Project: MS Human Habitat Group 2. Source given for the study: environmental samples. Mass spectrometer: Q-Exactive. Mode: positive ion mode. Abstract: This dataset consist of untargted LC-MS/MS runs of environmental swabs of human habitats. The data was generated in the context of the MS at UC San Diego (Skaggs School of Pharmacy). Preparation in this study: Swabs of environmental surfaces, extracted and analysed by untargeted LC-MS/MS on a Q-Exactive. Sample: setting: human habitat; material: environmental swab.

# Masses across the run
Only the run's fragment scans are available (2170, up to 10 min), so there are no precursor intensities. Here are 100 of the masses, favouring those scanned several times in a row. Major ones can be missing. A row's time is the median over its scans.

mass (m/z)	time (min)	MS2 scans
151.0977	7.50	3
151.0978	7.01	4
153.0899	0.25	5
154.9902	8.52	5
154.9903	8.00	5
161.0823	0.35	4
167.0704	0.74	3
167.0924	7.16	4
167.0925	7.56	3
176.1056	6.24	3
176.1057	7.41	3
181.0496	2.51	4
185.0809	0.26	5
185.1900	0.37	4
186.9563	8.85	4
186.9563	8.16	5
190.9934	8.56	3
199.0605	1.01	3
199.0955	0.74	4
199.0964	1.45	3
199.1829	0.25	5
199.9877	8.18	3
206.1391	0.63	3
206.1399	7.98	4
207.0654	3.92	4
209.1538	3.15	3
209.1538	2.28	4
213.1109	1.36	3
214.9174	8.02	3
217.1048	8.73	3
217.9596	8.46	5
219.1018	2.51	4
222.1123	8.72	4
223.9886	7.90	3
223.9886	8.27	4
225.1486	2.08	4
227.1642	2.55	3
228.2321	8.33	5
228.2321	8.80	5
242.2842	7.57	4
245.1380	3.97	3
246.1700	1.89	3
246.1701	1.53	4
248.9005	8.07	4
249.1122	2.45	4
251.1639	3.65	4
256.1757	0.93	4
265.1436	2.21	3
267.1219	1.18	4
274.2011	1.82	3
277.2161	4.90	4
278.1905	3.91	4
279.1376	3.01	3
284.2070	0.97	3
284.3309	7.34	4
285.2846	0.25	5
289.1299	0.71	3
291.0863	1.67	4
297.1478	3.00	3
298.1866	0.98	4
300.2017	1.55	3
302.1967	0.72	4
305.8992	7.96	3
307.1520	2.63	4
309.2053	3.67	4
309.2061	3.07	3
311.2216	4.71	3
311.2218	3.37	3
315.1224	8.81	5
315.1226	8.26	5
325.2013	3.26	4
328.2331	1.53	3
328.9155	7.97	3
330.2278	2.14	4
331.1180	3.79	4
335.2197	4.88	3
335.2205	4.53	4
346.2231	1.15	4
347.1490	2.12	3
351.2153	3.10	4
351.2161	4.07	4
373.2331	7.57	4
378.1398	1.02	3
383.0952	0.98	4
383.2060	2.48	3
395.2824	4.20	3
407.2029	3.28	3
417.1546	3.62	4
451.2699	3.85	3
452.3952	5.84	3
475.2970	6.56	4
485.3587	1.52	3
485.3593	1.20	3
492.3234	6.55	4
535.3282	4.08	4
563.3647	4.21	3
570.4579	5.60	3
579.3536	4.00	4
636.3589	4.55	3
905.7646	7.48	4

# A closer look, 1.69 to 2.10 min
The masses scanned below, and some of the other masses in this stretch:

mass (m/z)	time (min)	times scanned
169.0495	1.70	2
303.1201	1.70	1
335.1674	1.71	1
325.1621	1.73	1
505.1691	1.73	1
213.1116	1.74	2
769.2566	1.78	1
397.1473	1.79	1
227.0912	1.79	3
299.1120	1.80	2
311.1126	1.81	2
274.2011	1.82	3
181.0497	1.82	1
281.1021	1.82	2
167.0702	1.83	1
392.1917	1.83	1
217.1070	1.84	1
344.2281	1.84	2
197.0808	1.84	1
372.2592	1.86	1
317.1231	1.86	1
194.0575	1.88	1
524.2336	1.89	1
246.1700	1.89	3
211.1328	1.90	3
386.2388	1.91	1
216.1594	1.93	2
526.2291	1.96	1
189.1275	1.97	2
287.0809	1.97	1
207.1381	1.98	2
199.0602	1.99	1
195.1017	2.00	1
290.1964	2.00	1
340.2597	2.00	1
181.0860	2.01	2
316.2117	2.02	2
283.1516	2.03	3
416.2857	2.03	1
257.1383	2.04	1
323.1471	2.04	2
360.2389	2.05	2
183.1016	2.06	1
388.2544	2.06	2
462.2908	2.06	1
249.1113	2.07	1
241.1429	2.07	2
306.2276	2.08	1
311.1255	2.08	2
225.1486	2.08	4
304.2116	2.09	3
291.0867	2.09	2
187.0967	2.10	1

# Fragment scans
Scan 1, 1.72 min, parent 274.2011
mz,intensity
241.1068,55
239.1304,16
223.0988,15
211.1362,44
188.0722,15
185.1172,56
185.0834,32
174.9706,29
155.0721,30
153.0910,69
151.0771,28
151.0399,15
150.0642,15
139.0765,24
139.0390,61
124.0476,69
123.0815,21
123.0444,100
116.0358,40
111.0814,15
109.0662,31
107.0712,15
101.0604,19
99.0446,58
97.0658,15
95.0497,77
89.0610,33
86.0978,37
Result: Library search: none. Formula: undetermined. Low-mass fragments fit 107.0712 C4H11O3+, 101.0604 C5H9O2+, 99.0446 C5H7O2+.

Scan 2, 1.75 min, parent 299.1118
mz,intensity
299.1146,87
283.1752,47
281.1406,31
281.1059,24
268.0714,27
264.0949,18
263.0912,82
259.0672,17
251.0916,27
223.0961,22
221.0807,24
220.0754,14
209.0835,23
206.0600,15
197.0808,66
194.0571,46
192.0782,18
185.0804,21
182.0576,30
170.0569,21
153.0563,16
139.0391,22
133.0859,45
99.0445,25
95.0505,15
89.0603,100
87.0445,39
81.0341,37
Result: The ion is C14H19O7+. A better scan would help confirm this. Estimated probability 0.92.
Peak formulas, by exact mass: 81.0341 = C5H5O+; 87.0445 = C4H7O2+; 89.0603 = C4H9O2+; 99.0445 = C5H7O2+; 133.0859 = C6H13O3+ (loss of C8H6O4); 139.0391 = C7H7O3+ (loss of C7H12O4); 170.0569 = C8H10O4+•; 182.0576 = C9H10O4+•; 185.0804 = C9H13O4+ (loss of C5H6O3); 192.0782 = C11H12O3+•; 194.0571 = C10H10O4+•; 197.0808 = C10H13O4+ (loss of C4H6O3); 221.0807 = C12H13O4+ (loss of C2H6O3); 223.0961 = C12H15O4+ (loss of C2H4O3); 251.0916 = C13H15O5+ (loss of CH4O2); 263.0912 = C14H15O5+ (loss of 2 H2O); 299.1146 = precursor

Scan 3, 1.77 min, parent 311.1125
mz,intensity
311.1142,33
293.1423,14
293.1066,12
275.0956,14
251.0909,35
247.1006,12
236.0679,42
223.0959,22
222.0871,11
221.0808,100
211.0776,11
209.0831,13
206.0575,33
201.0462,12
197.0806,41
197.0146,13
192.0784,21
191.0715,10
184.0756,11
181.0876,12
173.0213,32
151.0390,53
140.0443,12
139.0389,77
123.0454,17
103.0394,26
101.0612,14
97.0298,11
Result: Best ion formula, uncertain: C15H19O7+. A better scan would help confirm this. Estimated probability 0.88.
Peak formulas, by exact mass: 103.0394 = C4H7O3+; 139.0389 = C7H7O3+ (loss of C8H12O4); 151.0390 = C8H7O3+ (loss of C7H12O4); 191.0715 = C11H11O3+ (loss of C4H8O4); 192.0784 = C11H12O3+•; 197.0806 = C10H13O4+ (loss of C5H6O3); 206.0575 = C11H10O4+•; 221.0808 = C12H13O4+ (loss of C3H6O3); 223.0959 = C12H15O4+ (loss of C3H4O3); 236.0679 = C12H12O5+•; 251.0909 = C13H15O5+ (loss of C2H4O2); 311.1142 = precursor

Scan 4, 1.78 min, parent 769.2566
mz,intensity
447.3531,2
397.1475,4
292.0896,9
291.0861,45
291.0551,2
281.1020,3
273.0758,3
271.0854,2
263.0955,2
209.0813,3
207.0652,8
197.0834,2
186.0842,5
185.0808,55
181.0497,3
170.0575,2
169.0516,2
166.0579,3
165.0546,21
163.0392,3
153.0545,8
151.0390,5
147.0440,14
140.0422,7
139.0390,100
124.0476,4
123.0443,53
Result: Best ion formula, uncertain: C35H45O19+. Estimated probability 0.67.
Peak formulas, by exact mass: 123.0443 = C7H7O2+; 139.0390 = C7H7O3+; 147.0440 = C9H7O2+; 151.0390 = C8H7O3+; 153.0545 = C8H9O3+; 165.0546 = C9H9O3+; 185.0808 = C9H13O4+; 207.0652 = C11H11O4+; 291.0861 = C15H15O6+

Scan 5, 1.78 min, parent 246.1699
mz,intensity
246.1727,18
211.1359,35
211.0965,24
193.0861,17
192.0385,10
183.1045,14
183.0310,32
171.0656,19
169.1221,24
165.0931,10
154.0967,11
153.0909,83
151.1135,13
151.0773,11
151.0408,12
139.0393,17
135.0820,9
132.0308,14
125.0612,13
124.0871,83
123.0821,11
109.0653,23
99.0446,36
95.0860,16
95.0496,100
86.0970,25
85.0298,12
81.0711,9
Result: The ion is C12H24NO4+. A better scan would help confirm this.

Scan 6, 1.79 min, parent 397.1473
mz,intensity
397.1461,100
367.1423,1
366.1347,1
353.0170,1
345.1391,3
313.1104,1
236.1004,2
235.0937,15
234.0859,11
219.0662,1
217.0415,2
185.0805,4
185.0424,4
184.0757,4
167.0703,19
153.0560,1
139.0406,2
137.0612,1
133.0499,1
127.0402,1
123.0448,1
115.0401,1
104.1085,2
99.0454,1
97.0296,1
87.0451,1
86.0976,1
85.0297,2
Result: Ion C17H26NaO9+, likely [M+Na]+ of C17H26O9; structure open. Estimated probability 0.77.
Peak formulas, by exact mass: 115.0401 = C5H7O3+; 123.0448 = C7H7O2+; 133.0499 = C5H9O4+; 167.0703 = C9H11O3+; 185.0424 = C6H10NaO5+; 185.0805 = C9H13O4+; 234.0859 = C11H15NaO4+•; 235.0937 = C11H16NaO4+ (loss of C6H10O5); 397.1461 = precursor
Structure candidates for C17H26O9 [M+Na]+, most likely first: Dihydrosyringin, COc1cc(CCCO)cc(OC)c1OC1OC(CO)C(O)C(O)C1O (0.25); not listed (0.75)

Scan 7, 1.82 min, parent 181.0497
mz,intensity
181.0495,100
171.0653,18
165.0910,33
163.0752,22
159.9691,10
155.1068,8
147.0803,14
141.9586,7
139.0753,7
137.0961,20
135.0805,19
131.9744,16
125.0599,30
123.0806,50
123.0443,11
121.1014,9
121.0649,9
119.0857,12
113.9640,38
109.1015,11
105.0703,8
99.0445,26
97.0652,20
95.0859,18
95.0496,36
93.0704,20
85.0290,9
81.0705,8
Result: The ion is C9H9O4+. Some main peaks are unassigned, so the spectrum may be mixed.

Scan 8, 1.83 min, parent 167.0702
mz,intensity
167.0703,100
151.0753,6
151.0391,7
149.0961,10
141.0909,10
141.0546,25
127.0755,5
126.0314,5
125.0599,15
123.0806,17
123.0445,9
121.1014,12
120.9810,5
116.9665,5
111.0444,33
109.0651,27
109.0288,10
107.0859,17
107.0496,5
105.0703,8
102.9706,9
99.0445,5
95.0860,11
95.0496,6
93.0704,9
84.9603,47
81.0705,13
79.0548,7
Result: The ion is C9H11O3+. Estimated probability 1.00.
Peak formulas, by exact mass: 79.0548 = C6H7+ (loss of C3H4O3); 81.0705 = C6H9+ (loss of C3H2O3); 93.0704 = C7H9+ (loss of C2H2O3); 95.0496 = C6H7O+ (loss of C3H4O2); 95.0860 = C7H11+ (loss of C2O3); 99.0445 = C5H7O2+ (loss of C4H4O); 105.0703 = C8H9+ (loss of CH2O3); 107.0496 = C7H7O+ (loss of C2H4O2); 109.0288 = C6H5O2+ (loss of C3H6O); 109.0651 = C7H9O+ (loss of C2H2O2); 111.0444 = C6H7O2+ (loss of C3H4O); 123.0445 = C7H7O2+ (loss of C2H4O); 125.0599 = C7H9O2+ (loss of C2H2O); 126.0314 = C6H6O3+•; 141.0546 = C7H9O3+ (loss of C2H2); 151.0391 = C8H7O3+ (loss of CH4); 167.0703 = precursor

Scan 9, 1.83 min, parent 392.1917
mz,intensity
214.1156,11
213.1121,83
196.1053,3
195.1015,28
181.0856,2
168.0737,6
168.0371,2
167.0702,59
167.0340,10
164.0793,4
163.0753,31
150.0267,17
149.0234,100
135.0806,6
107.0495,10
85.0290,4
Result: Comes out with scan 6, and together they fit one molecule, C17H26O9, as [M+Na]+ there and [M+NH4]+ here. Tentatively Dihydrosyringin, COc1cc(CCCO)cc(OC)c1OC1OC(CO)C(O)C(O)C1O or a related isomer (C17H26O9, [M+NH4]+). Estimated probability 0.62.
Peak formulas, by exact mass: 107.0495 = C7H7O+; 149.0234 = C8H5O3+; 163.0753 = C10H11O2+; 167.0340 = C8H7O4+; 167.0702 = C9H11O3+; 195.1015 = C11H15O3+ (loss of C6H15NO6); 213.1121 = C11H17O4+ (loss of C6H13NO5)

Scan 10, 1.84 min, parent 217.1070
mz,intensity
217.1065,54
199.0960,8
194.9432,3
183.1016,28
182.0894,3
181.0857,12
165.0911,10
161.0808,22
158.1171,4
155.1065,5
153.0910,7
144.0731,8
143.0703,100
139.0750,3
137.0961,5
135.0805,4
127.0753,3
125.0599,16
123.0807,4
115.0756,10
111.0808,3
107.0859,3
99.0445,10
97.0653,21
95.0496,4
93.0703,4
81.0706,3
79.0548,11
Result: Ion C10H17O5+, likely [M+H]+ of C10H16O5; structure open. Estimated probability 0.77.
Peak formulas, by exact mass: 79.0548 = C6H7+ (loss of C4H10O5); 95.0496 = C6H7O+ (loss of C4H10O4); 97.0653 = C6H9O+ (loss of C4H8O4); 99.0445 = C5H7O2+ (loss of C5H10O3); 115.0756 = C6H11O2+ (loss of C4H6O3); 125.0599 = C7H9O2+ (loss of C3H8O3); 137.0961 = C9H13O+ (loss of CH4O4); 143.0703 = C7H11O3+ (loss of C3H6O2); 153.0910 = C9H13O2+ (loss of CH2O2 + H2O); 155.1065 = C9H15O2+ (loss of CH2O3); 161.0808 = C7H13O4+ (loss of C3H4O); 181.0857 = C10H13O3+ (loss of 2 H2O); 199.0960 = C10H15O4+ (loss of H2O); 217.1065 = precursor

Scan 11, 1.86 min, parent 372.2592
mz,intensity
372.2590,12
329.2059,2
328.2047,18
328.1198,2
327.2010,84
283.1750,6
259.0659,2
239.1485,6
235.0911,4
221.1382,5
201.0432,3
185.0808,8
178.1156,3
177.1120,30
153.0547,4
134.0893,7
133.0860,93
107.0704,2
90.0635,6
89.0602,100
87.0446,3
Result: Ion C16H38NO8+, likely [M+NH4]+ of C16H34O8; structure open. Estimated probability 0.87.
Peak formulas, by exact mass: 89.0602 = C4H9O2+; 133.0860 = C6H13O3+; 177.1120 = C8H17O4+; 185.0808 = C9H13O4+; 239.1485 = C10H23O6+ (loss of C6H15NO2); 283.1750 = C12H27O7+ (loss of C4H11NO); 327.2010 = C14H31O8+ (loss of C2H7N); 372.2590 = precursor

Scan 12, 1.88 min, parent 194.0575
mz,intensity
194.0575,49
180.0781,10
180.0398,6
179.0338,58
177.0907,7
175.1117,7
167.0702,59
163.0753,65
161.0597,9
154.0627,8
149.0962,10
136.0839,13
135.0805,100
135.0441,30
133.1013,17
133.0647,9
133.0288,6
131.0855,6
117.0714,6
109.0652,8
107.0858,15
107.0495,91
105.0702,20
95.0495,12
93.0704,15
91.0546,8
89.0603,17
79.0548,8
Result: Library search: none. Formula: undetermined. Low-mass fragments fit 95.0495 C6H7O+, 91.0546 C7H7+, 89.0603 C4H9O2+, 79.0548 C6H7+.

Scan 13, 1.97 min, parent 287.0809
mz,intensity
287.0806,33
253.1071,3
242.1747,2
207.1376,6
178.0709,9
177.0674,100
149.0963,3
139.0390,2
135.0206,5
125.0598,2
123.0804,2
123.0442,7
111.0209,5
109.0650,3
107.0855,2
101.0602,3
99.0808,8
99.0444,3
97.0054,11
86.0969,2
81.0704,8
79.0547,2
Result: Tentatively CCC1(COP(C)(=O)OC)COP(C)(=O)OC1 or a related isomer (C9H20O6P2, [M+H]+). Estimated probability 0.51.
Peak formulas, by exact mass: 81.0704 = C6H9+; 97.0054 = CH6O3P+ (loss of C8H15O3P); 99.0808 = C6H11O+ (loss of C3H10O5P2); 111.0209 = C2H8O3P+ (loss of C7H13O3P); 123.0442 = C7H7O2+; 135.0206 = C4H8O3P+ (loss of C5H13O3P); 177.0674 = C7H14O3P+ (loss of C2H7O3P); 287.0806 = precursor
Structure candidates for C9H20O6P2 [M+H]+, most likely first: CCC1(COP(C)(=O)OC)COP(C)(=O)OC1 (0.38); COP1(=O)OC(C)(P(=O)(OC)OC)CC1(C)C (0.06); not listed (0.56)

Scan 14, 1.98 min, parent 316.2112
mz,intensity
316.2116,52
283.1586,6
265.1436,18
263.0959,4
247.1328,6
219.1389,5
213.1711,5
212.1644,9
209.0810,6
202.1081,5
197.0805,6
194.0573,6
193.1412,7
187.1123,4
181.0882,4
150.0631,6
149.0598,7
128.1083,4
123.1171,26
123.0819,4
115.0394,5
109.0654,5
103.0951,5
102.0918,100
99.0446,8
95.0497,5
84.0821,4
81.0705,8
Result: Best ion formula, uncertain: C16H30NO5+. A better scan would help confirm this. Estimated probability 0.55.
Peak formulas, by exact mass: 81.0705 = C6H9+; 95.0497 = C6H7O+; 99.0446 = C5H7O2+; 102.0918 = C5H12NO+; 109.0654 = C7H9O+; 115.0394 = C5H7O3+; 123.1171 = C9H15+ (loss of C7H15NO5); 149.0598 = C9H9O2+; 202.1081 = C9H16NO4+ (loss of C7H14O); 212.1644 = C12H22NO2+ (loss of C4H8O3); 219.1389 = C14H19O2+; 316.2116 = precursor

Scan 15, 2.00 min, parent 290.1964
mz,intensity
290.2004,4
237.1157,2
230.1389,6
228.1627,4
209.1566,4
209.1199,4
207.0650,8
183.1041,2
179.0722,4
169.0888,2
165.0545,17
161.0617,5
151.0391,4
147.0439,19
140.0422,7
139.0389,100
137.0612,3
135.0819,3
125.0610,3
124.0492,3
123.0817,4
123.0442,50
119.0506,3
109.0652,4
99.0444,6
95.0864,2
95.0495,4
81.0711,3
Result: Ion C14H28NO5+, likely [M+NH4]+ of C14H24O5; structure open. A better scan would help confirm this. Estimated probability 0.72.
Peak formulas, by exact mass: 95.0495 = C6H7O+; 99.0444 = C5H7O2+ (loss of C9H21NO3); 109.0652 = C7H9O+; 123.0442 = C7H7O2+; 139.0389 = C7H7O3+; 147.0439 = C9H7O2+; 151.0391 = C8H7O3+; 230.1389 = C11H20NO4+ (loss of C3H8O)

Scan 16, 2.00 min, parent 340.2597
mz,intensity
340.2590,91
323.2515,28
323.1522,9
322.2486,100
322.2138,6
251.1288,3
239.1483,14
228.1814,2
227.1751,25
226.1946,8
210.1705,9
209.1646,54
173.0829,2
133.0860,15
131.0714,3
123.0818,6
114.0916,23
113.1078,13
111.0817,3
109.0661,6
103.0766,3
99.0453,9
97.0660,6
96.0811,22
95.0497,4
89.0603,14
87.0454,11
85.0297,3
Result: Ion C18H34N3O3+, likely [M+H]+ of C18H33N3O3; structure open. Estimated probability 0.87.
Peak formulas, by exact mass: 95.0497 = C6H7O+; 96.0811 = C6H10N+; 113.1078 = C6H13N2+; 114.0916 = C6H12NO+; 209.1646 = C12H21N2O+ (loss of C6H13NO2); 227.1751 = C12H23N2O2+ (loss of C6H11NO); 322.2486 = C18H32N3O2+ (loss of H2O); 340.2590 = precursor
Structure candidates, most likely first: O=C1CCCCCNC(=O)CCCCCNC(=O)CCCCCN1 as [M+H]+ (0.47); 6-[6-(6-aminohexanoylamino)hexanoylamino]hexanoic acid, NCCCCCC(=O)NCCCCCC(=O)NCCCCCC(=O)O as [M+H-H2O]+ (0.09); not listed (0.44)

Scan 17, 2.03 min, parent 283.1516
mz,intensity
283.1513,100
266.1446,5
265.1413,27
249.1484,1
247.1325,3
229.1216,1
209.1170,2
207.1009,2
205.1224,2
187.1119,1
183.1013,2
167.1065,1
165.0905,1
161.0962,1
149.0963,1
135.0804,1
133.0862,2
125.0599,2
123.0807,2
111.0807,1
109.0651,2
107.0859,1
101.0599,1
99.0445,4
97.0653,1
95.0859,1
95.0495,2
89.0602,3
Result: Ion C13H24NaO5+, likely [M+Na]+ of C13H24O5; structure open. Estimated probability 0.83.
Peak formulas, by exact mass: 89.0602 = C4H9O2+ (loss of C9H15NaO3); 95.0495 = C6H7O+; 95.0859 = C7H11+ (loss of C6H13NaO5); 97.0653 = C6H9O+ (loss of C7H15NaO4); 99.0445 = C5H7O2+ (loss of C8H17NaO3); 101.0599 = C5H9O2+ (loss of C8H15NaO3); 107.0859 = C8H11+; 109.0651 = C7H9O+; 111.0807 = C7H11O+ (loss of C6H13NaO4); 125.0599 = C7H9O2+; 133.0862 = C6H13O3+ (loss of C7H11NaO2); 149.0963 = C10H13O+; 161.0962 = C11H13O+; 165.0905 = C10H13O2+; 167.1065 = C10H15O2+; 183.1013 = C10H15O3+; 187.1119 = C13H15O+; 205.1224 = C13H17O2+; 209.1170 = C12H17O3+; 265.1413 = C13H22NaO4+ (loss of H2O); 283.1513 = precursor

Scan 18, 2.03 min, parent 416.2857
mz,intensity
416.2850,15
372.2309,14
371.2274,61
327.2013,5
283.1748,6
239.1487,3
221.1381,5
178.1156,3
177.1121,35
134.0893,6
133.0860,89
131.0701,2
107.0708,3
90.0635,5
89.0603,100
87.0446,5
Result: Ion C18H42NO9+, likely [M+NH4]+ of C18H38O9; structure open. Estimated probability 0.84. Class: Organooxygen compounds.
Peak formulas, by exact mass: 87.0446 = C4H7O2+; 89.0603 = C4H9O2+; 133.0860 = C6H13O3+; 177.1121 = C8H17O4+; 221.1381 = C10H21O5+; 283.1748 = C12H27O7+ (loss of C6H15NO2); 327.2013 = C14H31O8+ (loss of C4H11NO); 371.2274 = C16H35O9+ (loss of C2H7N); 416.2850 = precursor
Structure candidates for C18H38O9 [M+NH4]+, most likely first: 3,6,9,12,15,18,21,24-octaoxahexacosan-1-ol, CCOCCOCCOCCOCCOCCOCCOCCOCCO (0.41); not listed (0.59)

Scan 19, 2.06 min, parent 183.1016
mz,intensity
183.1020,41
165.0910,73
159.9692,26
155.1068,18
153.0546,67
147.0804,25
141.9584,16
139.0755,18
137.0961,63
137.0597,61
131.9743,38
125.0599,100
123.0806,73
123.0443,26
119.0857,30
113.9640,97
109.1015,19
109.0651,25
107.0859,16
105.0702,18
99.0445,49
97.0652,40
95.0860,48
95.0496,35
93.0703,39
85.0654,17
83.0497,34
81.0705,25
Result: Ion C10H15O3+, likely [M+H]+ of C10H14O3; structure open. Estimated probability 0.81.
Peak formulas, by exact mass: 81.0705 = C6H9+ (loss of C4H6O3); 83.0497 = C5H7O+ (loss of C5H8O2); 85.0654 = C5H9O+ (loss of C5H6O2); 93.0703 = C7H9+ (loss of C3H6O3); 95.0496 = C6H7O+ (loss of C4H8O2); 95.0860 = C7H11+ (loss of C3H4O3); 97.0652 = C6H9O+ (loss of C4H6O2); 99.0445 = C5H7O2+ (loss of C5H8O); 105.0702 = C8H9+ (loss of C2H6O3); 107.0859 = C8H11+ (loss of C2H4O3); 109.0651 = C7H9O+ (loss of C3H6O2); 109.1015 = C8H13+ (loss of C2H2O3); 119.0857 = C9H11+ (loss of CH2O2 + H2O); 123.0443 = C7H7O2+ (loss of C3H8O); 125.0599 = C7H9O2+ (loss of C3H6O); 137.0597 = C8H9O2+ (loss of C2H6O); 137.0961 = C9H13O+ (loss of CH2O2); 139.0755 = C8H11O2+ (loss of C2H4O); 147.0804 = C10H11O+ (loss of 2 H2O); 153.0546 = C8H9O3+ (loss of C2H6); 155.1068 = C9H15O2+ (loss of CO); 165.0910 = C10H13O2+ (loss of H2O); 183.1020 = precursor

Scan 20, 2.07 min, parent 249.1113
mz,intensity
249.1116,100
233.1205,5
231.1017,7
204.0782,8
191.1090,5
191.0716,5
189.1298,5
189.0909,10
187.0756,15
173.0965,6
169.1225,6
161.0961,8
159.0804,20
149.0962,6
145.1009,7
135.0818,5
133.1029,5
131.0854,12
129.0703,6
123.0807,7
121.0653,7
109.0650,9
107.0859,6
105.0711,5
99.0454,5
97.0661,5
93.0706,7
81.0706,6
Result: Best ion formula, uncertain: C14H17O4+. Estimated probability 0.86.
Peak formulas, by exact mass: 81.0706 = C6H9+ (loss of C8H8O4); 93.0706 = C7H9+ (loss of C7H8O4); 107.0859 = C8H11+ (loss of C6H6O4); 109.0650 = C7H9O+ (loss of C7H8O3); 121.0653 = C8H9O+ (loss of C6H8O3); 129.0703 = C10H9+ (loss of C4H8O4); 131.0854 = C10H11+ (loss of C4H6O4); 145.1009 = C11H13+ (loss of C3H4O4); 149.0962 = C10H13O+ (loss of C4H4O3); 159.0804 = C11H11O+ (loss of C3H6O3); 161.0961 = C11H13O+ (loss of C3H4O3); 173.0965 = C12H13O+ (loss of C2H4O3); 187.0756 = C12H11O2+ (loss of C2H6O2); 189.0909 = C12H13O2+ (loss of C2H4O2); 204.0782 = C12H12O3+•; 231.1017 = C14H15O3+ (loss of H2O); 249.1116 = precursor

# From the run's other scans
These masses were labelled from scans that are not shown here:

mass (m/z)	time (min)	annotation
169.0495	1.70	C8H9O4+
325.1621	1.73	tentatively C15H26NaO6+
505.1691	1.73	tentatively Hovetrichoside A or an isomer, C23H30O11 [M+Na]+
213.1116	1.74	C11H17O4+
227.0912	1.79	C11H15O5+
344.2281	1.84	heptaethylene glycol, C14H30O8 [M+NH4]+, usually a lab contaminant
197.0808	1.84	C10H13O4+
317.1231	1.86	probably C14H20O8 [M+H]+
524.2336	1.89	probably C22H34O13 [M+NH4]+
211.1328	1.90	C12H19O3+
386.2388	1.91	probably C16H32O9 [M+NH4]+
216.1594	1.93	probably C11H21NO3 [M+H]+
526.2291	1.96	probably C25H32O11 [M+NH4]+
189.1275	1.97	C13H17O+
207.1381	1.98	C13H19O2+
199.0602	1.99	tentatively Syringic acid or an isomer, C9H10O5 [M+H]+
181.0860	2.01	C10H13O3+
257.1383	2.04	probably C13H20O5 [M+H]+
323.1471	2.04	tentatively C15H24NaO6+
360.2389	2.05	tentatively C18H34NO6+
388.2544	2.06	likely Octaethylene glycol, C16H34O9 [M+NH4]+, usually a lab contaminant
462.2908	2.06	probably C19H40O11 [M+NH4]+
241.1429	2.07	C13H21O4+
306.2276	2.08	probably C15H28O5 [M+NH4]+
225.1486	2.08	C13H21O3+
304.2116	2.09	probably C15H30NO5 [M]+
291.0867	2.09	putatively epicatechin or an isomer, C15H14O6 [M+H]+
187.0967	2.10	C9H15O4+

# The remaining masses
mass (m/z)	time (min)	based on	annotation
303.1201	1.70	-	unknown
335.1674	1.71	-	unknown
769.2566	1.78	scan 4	tentatively C35H45O19+
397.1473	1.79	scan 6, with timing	probably [M+Na]+ of the molecule that gives 392.1917 (tentatively Dihydrosyringin or an isomer)
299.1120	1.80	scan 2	probably C14H19O7+
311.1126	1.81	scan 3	tentatively C15H19O7+
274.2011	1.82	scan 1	unknown
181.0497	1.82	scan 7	probably C9H9O4+ (the spectrum may be mixed)
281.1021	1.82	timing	probably [M+H-2H2O]+ of the molecule that gives 317.1231 (C14H20O8)
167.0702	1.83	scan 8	C9H11O3+
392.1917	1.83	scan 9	tentatively Dihydrosyringin or an isomer, C17H26O9 [M+NH4]+
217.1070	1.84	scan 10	probably C10H16O5 [M+H]+
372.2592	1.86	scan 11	probably C16H34O8 [M+NH4]+, in a PEG-type series, so probably a contaminant
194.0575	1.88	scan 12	unknown
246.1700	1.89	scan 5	probably C12H24NO4+
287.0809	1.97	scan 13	tentatively CCC1(COP(C)(=O)OC)COP(C)(=O)OC1 or an isomer, C9H20O6P2 [M+H]+, usually a lab contaminant
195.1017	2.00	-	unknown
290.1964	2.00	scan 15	probably C14H24O5 [M+NH4]+
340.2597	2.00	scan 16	probably C18H33N3O3 [M+H]+
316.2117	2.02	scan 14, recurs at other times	tentatively C16H30NO5+ (perhaps background, or a peak's tail)
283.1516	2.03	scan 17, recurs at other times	probably C13H24O5 [M+Na]+ (perhaps background, or a peak's tail)
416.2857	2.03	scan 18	probably C18H38O9 [M+NH4]+, in a PEG-type series, so probably a contaminant
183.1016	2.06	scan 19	probably C10H14O3 [M+H]+
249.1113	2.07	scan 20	tentatively C14H17O4+
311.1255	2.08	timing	probably [M+K]+ of the molecule that gives 290.1964 (C14H24O5)

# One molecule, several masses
- At 1.83 min, 2 masses probably come from one molecule, tentatively Dihydrosyringin or an isomer (C17H26O9): 392.1917 [M+NH4]+ and 397.1473 [M+Na]+.
- At 1.86 min, 2 masses probably come from one molecule, C14H20O8: 317.1231 [M+H]+ and 281.1021 [M+H-2H2O]+.
- At 2.00 min, 2 masses probably come from one molecule, C14H24O5: 290.1964 [M+NH4]+ and 311.1255 [M+K]+.